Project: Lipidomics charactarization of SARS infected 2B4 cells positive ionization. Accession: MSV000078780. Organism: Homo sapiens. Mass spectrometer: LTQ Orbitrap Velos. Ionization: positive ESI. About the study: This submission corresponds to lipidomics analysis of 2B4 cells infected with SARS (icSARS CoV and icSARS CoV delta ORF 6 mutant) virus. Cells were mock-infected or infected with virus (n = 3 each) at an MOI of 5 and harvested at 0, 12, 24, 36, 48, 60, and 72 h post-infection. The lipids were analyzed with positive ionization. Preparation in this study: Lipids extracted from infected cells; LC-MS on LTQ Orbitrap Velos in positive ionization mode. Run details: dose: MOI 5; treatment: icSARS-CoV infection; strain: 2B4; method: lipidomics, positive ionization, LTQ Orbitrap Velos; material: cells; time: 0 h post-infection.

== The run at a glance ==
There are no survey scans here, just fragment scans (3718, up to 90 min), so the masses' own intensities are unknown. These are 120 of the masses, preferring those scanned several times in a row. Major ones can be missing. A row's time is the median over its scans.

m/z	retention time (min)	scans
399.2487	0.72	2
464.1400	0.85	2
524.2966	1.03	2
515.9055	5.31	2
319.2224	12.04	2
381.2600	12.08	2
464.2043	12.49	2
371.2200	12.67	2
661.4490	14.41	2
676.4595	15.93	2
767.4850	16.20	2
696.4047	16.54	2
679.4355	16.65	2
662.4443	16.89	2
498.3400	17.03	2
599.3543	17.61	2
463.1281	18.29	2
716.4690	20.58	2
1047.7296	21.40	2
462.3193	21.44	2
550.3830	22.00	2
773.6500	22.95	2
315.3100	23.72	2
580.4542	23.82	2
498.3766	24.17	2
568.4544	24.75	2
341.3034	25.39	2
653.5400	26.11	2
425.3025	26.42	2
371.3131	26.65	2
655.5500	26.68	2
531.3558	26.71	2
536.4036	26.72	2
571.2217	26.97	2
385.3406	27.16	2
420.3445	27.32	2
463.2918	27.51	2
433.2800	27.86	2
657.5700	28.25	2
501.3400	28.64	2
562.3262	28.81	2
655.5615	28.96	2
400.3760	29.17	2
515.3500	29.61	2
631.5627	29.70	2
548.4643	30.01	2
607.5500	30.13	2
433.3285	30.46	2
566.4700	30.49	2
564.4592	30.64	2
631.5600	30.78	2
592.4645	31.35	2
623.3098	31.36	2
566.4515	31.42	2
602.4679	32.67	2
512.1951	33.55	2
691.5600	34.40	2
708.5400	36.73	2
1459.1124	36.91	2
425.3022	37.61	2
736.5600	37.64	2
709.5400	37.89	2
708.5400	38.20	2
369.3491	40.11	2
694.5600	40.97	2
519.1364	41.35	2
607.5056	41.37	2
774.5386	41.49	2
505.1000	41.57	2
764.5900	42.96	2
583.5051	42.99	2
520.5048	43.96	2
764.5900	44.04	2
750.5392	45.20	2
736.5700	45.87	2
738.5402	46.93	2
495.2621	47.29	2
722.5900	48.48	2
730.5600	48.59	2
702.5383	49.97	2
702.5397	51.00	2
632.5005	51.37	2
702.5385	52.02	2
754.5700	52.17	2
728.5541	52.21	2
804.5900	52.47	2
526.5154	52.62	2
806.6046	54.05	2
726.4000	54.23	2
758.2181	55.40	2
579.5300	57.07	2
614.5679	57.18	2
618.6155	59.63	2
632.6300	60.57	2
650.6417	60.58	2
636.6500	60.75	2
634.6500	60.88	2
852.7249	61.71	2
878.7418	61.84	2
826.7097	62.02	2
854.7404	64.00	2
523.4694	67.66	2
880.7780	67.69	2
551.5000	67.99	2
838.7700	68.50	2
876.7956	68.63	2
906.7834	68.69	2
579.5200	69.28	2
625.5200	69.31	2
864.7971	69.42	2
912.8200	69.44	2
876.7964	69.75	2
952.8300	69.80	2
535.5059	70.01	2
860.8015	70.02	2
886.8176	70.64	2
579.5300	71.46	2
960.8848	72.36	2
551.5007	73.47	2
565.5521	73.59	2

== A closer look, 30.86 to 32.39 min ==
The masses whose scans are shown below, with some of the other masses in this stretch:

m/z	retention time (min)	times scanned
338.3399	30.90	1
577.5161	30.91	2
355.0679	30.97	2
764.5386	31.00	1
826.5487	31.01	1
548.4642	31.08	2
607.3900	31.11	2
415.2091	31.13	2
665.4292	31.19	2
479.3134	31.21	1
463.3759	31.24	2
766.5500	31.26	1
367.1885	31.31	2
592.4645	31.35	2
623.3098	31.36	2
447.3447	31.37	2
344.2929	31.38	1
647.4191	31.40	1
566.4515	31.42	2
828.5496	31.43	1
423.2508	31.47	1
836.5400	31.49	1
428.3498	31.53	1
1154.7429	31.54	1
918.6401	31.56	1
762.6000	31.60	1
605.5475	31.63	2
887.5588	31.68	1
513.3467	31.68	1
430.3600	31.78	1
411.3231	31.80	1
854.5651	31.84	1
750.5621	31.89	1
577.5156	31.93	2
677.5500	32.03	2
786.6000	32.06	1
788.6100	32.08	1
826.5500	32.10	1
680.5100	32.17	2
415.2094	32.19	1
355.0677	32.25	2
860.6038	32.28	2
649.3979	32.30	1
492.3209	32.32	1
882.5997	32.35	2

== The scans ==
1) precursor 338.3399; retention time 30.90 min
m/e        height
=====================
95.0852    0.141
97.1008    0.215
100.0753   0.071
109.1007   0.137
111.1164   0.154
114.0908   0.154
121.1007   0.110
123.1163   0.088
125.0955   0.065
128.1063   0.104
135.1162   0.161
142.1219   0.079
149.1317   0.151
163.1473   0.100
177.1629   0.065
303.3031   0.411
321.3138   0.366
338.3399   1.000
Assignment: Likely formula C22H43NO ([M+H]+, ion C22H44NO+). Class: Fatty Acyls.
Peak formulas, by exact mass:
- m/z 338.3399 C22H44NO+ (precursor)
- m/z 321.3138 C22H41O+ (NH3 lost)
- m/z 303.3031 C22H39+ (H2O + NH3 lost)
- m/z 177.1629 C13H21+
- m/z 163.1473 C12H19+
- m/z 149.1317 C11H17+
- m/z 142.1219 C8H16NO+
- m/z 135.1162 C10H15+
- m/z 128.1063 C7H14NO+
- m/z 125.0955 C8H13O+
- m/z 123.1163 C9H15+
- m/z 121.1007 C9H13+
- m/z 114.0908 C6H12NO+
- m/z 111.1164 C8H15+
- m/z 109.1007 C8H13+
- m/z 100.0753 C5H10NO+
- m/z 97.1008 C7H13+
- m/z 95.0852 C7H11+

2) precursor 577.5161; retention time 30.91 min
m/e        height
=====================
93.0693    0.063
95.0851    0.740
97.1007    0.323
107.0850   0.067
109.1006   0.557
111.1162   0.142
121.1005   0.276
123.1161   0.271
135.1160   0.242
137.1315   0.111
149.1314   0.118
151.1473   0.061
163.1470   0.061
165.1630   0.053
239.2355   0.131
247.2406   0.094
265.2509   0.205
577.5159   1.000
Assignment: The ion is C37H69O4+. Class: Glycerolipids.
Peak formulas, by exact mass:
- m/z 577.5159 C37H69O4+ (precursor)
- m/z 265.2509 C18H33O+
- m/z 247.2406 C18H31+
- m/z 239.2355 C16H31O+
- m/z 165.1630 C12H21+
- m/z 163.1470 C12H19+
- m/z 151.1473 C11H19+
- m/z 149.1314 C11H17+
- m/z 137.1315 C10H17+
- m/z 135.1160 C10H15+
- m/z 123.1161 C9H15+
- m/z 121.1005 C9H13+
- m/z 111.1162 C8H15+
- m/z 109.1006 C8H13+
- m/z 107.0850 C8H11+
- m/z 97.1007 C7H13+
- m/z 95.0851 C7H11+
- m/z 93.0693 C7H9+

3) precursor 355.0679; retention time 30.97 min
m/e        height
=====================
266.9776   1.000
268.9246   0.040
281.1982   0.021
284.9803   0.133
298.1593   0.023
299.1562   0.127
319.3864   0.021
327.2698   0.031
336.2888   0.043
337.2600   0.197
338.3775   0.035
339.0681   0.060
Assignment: Likely siloxane background ion. A better scan would help confirm this.

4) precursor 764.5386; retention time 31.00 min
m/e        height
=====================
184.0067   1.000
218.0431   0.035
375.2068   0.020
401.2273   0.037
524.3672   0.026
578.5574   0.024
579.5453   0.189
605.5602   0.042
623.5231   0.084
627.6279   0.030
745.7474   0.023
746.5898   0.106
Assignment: Probably PS 34:0, C40H78NO10P, as [M+H]+. A better scan would help confirm this.
Peak formulas, by exact mass:
- m/z 623.5231 C38H71O6+

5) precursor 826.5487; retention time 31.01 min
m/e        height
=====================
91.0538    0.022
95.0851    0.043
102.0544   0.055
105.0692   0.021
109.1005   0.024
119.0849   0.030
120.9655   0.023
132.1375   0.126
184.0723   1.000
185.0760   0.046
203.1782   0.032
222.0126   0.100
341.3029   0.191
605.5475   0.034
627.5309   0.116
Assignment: By mass alone: 132.1375 C7H18NO+, 102.0544 C4H8NO2+.

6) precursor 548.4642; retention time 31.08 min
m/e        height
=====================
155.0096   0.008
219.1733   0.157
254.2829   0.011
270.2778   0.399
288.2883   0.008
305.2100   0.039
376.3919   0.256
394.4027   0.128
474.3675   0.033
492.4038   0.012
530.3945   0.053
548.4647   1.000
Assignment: Tentative composition C34H62NO4+. A better scan would help confirm this.
Peak formulas, by exact mass:
- m/z 548.4647 C34H62NO4+ (precursor)
- m/z 394.4027 C26H52NO+
- m/z 376.3919 C26H50N+
- m/z 305.2100 C19H29O3+
- m/z 270.2778 C17H36NO+
- m/z 219.1733 C15H23O+

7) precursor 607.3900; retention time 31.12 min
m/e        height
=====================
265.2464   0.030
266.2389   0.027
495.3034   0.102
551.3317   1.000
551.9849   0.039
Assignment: Tentative composition C38H56O4P+. A better scan would help confirm this.

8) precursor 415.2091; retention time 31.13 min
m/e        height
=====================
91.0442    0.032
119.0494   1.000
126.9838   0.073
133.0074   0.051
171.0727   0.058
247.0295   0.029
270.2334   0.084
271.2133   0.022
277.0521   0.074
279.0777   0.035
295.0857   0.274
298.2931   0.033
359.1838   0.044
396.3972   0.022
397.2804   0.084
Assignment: Tentative composition C24H31O6+.
Chance of each structure for C24H30O6 [M+H]+:
- Cc1cccc(C(=O)OOC(C)(C)CCC(C)(C)OOC(=O)c2cccc(C)c2)c1 0.14
- other 0.86
Peak formulas, by exact mass:
- m/z 359.1838 C21H27O5+ (C3H4O lost)
- m/z 119.0494 C8H7O+

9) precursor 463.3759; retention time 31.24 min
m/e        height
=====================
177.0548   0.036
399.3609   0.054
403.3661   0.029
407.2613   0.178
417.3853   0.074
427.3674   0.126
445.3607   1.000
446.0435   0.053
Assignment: The ion is C29H51O4+. A better scan would help confirm this.

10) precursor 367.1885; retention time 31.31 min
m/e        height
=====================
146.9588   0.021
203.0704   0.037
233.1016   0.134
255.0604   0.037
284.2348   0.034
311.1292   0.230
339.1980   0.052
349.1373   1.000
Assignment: The ion is C23H27O4+. A better scan would help confirm this. Much of the strong signal is not assigned to this ion.

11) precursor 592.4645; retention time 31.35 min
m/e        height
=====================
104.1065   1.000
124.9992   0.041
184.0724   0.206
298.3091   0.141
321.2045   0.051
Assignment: Likely formula C32H66NO6P ([M+H]+, ion C32H67NO6P+). Class: Glycerophospholipids.
Peak formulas, by exact mass:
- m/z 298.3091 C19H40NO+
- m/z 184.0724 C5H15NO4P+
- m/z 124.9992 C2H6O4P+
- m/z 104.1065 C5H14NO+

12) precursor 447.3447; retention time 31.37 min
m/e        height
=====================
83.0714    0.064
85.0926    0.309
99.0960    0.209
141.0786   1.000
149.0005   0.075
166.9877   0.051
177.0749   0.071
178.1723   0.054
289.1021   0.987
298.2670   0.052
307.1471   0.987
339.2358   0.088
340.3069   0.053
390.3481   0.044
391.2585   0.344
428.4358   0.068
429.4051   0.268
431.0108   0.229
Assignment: Tentative composition C28H47O4+. A better scan would help confirm this. Much of the strong signal is not assigned to this ion.

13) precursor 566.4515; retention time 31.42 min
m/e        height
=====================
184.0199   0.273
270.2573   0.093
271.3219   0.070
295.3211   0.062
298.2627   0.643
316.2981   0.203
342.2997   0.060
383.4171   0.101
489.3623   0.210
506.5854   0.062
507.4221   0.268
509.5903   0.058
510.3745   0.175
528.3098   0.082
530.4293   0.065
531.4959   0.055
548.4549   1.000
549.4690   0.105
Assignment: The ion is C30H65NO6P+. A better scan would help confirm this.

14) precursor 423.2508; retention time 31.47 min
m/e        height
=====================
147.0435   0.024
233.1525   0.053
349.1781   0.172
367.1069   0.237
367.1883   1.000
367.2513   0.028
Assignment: Formula candidates: C27H35O4+ 0.71. Under C27H35O4+: assigned ions: 367.1883 C23H27O4+, 349.1781 C23H25O3+, 233.1525 C15H21O2+. Precursor loses C4H8 to 367.1883.

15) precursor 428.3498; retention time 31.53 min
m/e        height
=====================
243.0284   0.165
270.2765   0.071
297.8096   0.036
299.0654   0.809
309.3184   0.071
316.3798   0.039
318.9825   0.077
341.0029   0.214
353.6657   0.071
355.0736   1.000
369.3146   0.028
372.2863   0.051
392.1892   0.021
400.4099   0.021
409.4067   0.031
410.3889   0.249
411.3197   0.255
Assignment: Tentative composition C28H46NO2+. Much of the strong signal is not assigned to this ion.

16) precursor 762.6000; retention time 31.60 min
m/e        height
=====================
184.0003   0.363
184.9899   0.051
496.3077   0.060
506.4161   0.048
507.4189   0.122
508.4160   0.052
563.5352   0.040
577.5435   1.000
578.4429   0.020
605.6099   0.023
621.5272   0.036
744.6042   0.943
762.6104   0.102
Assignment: Tentative composition C42H85NO8P+. A better scan would help confirm this.
Peak formulas, by exact mass:
- m/z 563.5352 C37H71O3+
- m/z 184.0003 C3H7NO6P+

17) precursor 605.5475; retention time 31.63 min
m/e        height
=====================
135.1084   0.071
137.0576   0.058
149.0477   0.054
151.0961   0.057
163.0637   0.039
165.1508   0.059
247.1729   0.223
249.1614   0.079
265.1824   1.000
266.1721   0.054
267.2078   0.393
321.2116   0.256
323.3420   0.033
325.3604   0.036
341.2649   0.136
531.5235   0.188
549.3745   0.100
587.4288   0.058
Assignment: The ion is C39H73O4+. A better scan would help confirm this.

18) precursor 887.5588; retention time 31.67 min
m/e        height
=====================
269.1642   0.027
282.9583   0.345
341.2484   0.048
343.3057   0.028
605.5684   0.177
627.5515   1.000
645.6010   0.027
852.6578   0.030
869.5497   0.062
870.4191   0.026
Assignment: A weak lead: PI 38:4, C47H83O13P, [M+H]+. A better scan would help confirm this.
Peak formulas, by exact mass:
- m/z 869.5497 C47H82O12P+ (H2O lost)
- m/z 627.5515 C38H75O6+

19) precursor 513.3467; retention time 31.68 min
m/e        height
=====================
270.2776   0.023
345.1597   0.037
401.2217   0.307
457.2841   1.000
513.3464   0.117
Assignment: Tentative composition C32H50O3P+.
Chance of each structure for C32H49O3P [M+H]+:
- CC(C)COp1oc2c(C(C)(C)C)cc(C(C)(C)C)cc2c2cc(C(C)(C)C)cc(C(C)(C)C)c2o1 0.12
- CCCCOp1oc2c(C(C)(C)C)cc(C(C)(C)C)cc2c2cc(C(C)(C)C)cc(C(C)(C)C)c2o1 (in silico) 0.08
- CC(C)COp1oc2c(CC(C)C)cc(CC(C)C)cc2c2cc(CC(C)C)cc(CC(C)C)c2o1 0.04
- other 0.76
Peak formulas, by exact mass:
- m/z 513.3464 C32H50O3P+ (precursor)
- m/z 457.2841 C28H42O3P+ (C4H8 lost)
- m/z 401.2217 C24H34O3P+

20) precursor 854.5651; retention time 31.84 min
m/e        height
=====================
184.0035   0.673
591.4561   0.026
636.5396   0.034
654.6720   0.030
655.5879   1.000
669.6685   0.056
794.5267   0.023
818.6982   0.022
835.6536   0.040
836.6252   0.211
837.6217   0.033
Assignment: A weak lead: PC 42:10, C50H80NO8P, [M+H]+. A better scan would help confirm this.

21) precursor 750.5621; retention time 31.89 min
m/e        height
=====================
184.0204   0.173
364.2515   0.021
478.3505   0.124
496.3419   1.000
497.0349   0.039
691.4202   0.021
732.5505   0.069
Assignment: Tentative composition C40H81NO9P+. A better scan would help confirm this.

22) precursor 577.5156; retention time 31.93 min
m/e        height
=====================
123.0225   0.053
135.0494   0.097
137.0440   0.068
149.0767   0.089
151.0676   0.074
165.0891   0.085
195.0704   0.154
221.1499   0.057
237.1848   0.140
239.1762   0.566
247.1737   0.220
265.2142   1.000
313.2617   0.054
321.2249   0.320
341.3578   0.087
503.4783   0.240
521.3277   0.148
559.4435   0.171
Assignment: Tentative composition C37H69O4+.

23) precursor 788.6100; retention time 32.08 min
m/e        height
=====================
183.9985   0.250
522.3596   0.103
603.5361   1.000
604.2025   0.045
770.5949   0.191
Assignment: A weak lead: PC 36:1, C44H86NO8P, [M+H]+. A better scan would help confirm this.
Peak formulas, by exact mass:
- m/z 603.5361 C42H69NO+•

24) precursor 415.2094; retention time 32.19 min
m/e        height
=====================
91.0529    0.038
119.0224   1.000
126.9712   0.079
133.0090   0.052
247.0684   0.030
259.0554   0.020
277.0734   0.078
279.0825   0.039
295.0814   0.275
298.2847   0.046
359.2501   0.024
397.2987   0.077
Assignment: Tentative composition C24H31O6+. A better scan would help confirm this. Much of the strong signal is not assigned to this ion.

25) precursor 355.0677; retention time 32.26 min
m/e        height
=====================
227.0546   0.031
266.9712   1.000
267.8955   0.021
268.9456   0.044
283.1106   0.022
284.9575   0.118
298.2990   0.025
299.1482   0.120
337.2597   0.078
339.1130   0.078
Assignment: Likely siloxane background ion. A better scan would help confirm this.

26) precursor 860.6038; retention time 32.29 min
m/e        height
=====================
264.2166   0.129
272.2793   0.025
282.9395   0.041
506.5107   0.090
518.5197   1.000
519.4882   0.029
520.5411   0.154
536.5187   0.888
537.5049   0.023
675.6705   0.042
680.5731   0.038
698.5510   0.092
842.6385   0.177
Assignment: The ion is C46H86NO13+. A better scan would help confirm this.

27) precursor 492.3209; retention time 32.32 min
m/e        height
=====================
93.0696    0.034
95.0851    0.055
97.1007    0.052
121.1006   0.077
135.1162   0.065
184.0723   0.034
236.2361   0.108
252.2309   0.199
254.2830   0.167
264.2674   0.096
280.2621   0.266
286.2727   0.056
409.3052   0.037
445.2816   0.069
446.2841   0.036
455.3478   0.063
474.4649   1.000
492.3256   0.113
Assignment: By mass alone: 135.1162 C10H15+, 121.1006 C9H13+, 97.1007 C7H13+, 95.0851 C7H11+.

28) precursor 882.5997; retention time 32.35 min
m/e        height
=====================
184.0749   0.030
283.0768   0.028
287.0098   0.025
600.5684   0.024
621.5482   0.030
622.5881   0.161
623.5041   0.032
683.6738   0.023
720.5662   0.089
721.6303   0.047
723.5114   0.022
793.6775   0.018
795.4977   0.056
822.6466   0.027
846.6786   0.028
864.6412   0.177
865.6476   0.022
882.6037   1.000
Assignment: Tentative composition C45H89NO13P+. Class: Glycerophospholipids. This ion alone may not settle the call.
Peak formulas, by exact mass:
- m/z 882.6037 C45H89NO13P+ (precursor)
- m/z 795.4977 C40H76O13P+ (C5H13N lost)
- m/z 723.5114 C38H76O10P+
- m/z 720.5662 C43H79NO5P+
- m/z 623.5041 C34H71O9+
- m/z 622.5881 C43H76NO+
- m/z 600.5684 C40H74NO2+
- m/z 287.0098 C14H8O5P+
- m/z 184.0749 C12H10NO+

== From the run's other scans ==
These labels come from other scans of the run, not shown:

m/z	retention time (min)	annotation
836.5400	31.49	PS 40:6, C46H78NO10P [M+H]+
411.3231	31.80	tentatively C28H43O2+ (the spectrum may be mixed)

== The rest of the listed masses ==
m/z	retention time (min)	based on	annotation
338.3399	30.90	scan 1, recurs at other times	probably C22H43NO [M+H]+ (perhaps background, or a peak's tail)
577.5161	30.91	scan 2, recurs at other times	C37H69O4+ (perhaps background, or a peak's tail)
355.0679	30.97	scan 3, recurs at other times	probably a siloxane background ion (perhaps background, or a peak's tail)
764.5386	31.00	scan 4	likely PS 34:0, C40H78NO10P [M+H]+
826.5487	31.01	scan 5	unlabelled
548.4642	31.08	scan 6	tentatively C34H62NO4+
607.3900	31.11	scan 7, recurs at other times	tentatively C38H56O4P+ (perhaps background, or a peak's tail)
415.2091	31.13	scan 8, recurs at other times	tentatively C24H31O6+ (perhaps background, or a peak's tail)
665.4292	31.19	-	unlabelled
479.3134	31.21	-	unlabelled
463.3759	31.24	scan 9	probably C29H51O4+
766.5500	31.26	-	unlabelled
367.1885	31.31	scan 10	probably C23H27O4+ (the spectrum may be mixed)
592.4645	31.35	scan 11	probably C32H66NO6P [M+H]+
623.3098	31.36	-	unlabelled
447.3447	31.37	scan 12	tentatively C28H47O4+ (the spectrum may be mixed)
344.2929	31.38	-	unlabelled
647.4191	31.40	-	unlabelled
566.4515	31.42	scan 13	probably C30H65NO6P+
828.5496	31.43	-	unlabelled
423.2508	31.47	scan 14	unlabelled
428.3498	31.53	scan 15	tentatively C28H46NO2+ (the spectrum may be mixed)
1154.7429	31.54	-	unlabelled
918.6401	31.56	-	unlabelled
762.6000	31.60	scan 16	tentatively C42H85NO8P+
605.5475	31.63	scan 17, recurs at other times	probably C39H73O4+ (perhaps background, or a peak's tail)
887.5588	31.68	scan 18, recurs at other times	tentatively PI 38:4, C47H83O13P [M+H]+ (perhaps background, or a peak's tail)
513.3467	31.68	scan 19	tentatively C32H50O3P+
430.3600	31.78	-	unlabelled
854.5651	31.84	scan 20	tentatively PC 42:10, C50H80NO8P [M+H]+
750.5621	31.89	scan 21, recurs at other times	tentatively C40H81NO9P+ (perhaps background, or a peak's tail)
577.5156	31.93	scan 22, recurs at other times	tentatively C37H69O4+ (perhaps background, or a peak's tail)
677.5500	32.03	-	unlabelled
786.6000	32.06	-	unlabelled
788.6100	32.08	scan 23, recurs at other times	tentatively PC 36:1, C44H86NO8P [M+H]+ (perhaps background, or a peak's tail)
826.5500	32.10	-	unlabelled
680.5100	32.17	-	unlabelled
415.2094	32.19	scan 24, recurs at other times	tentatively C24H31O6+ (the spectrum may be mixed) (perhaps background, or a peak's tail)
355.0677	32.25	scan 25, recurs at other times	probably a siloxane background ion (perhaps background, or a peak's tail)
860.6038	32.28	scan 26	probably C46H86NO13+
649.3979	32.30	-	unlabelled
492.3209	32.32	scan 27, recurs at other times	unlabelled (perhaps background, or a peak's tail)
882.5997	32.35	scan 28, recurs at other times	tentatively C45H89NO13P+ (perhaps background, or a peak's tail)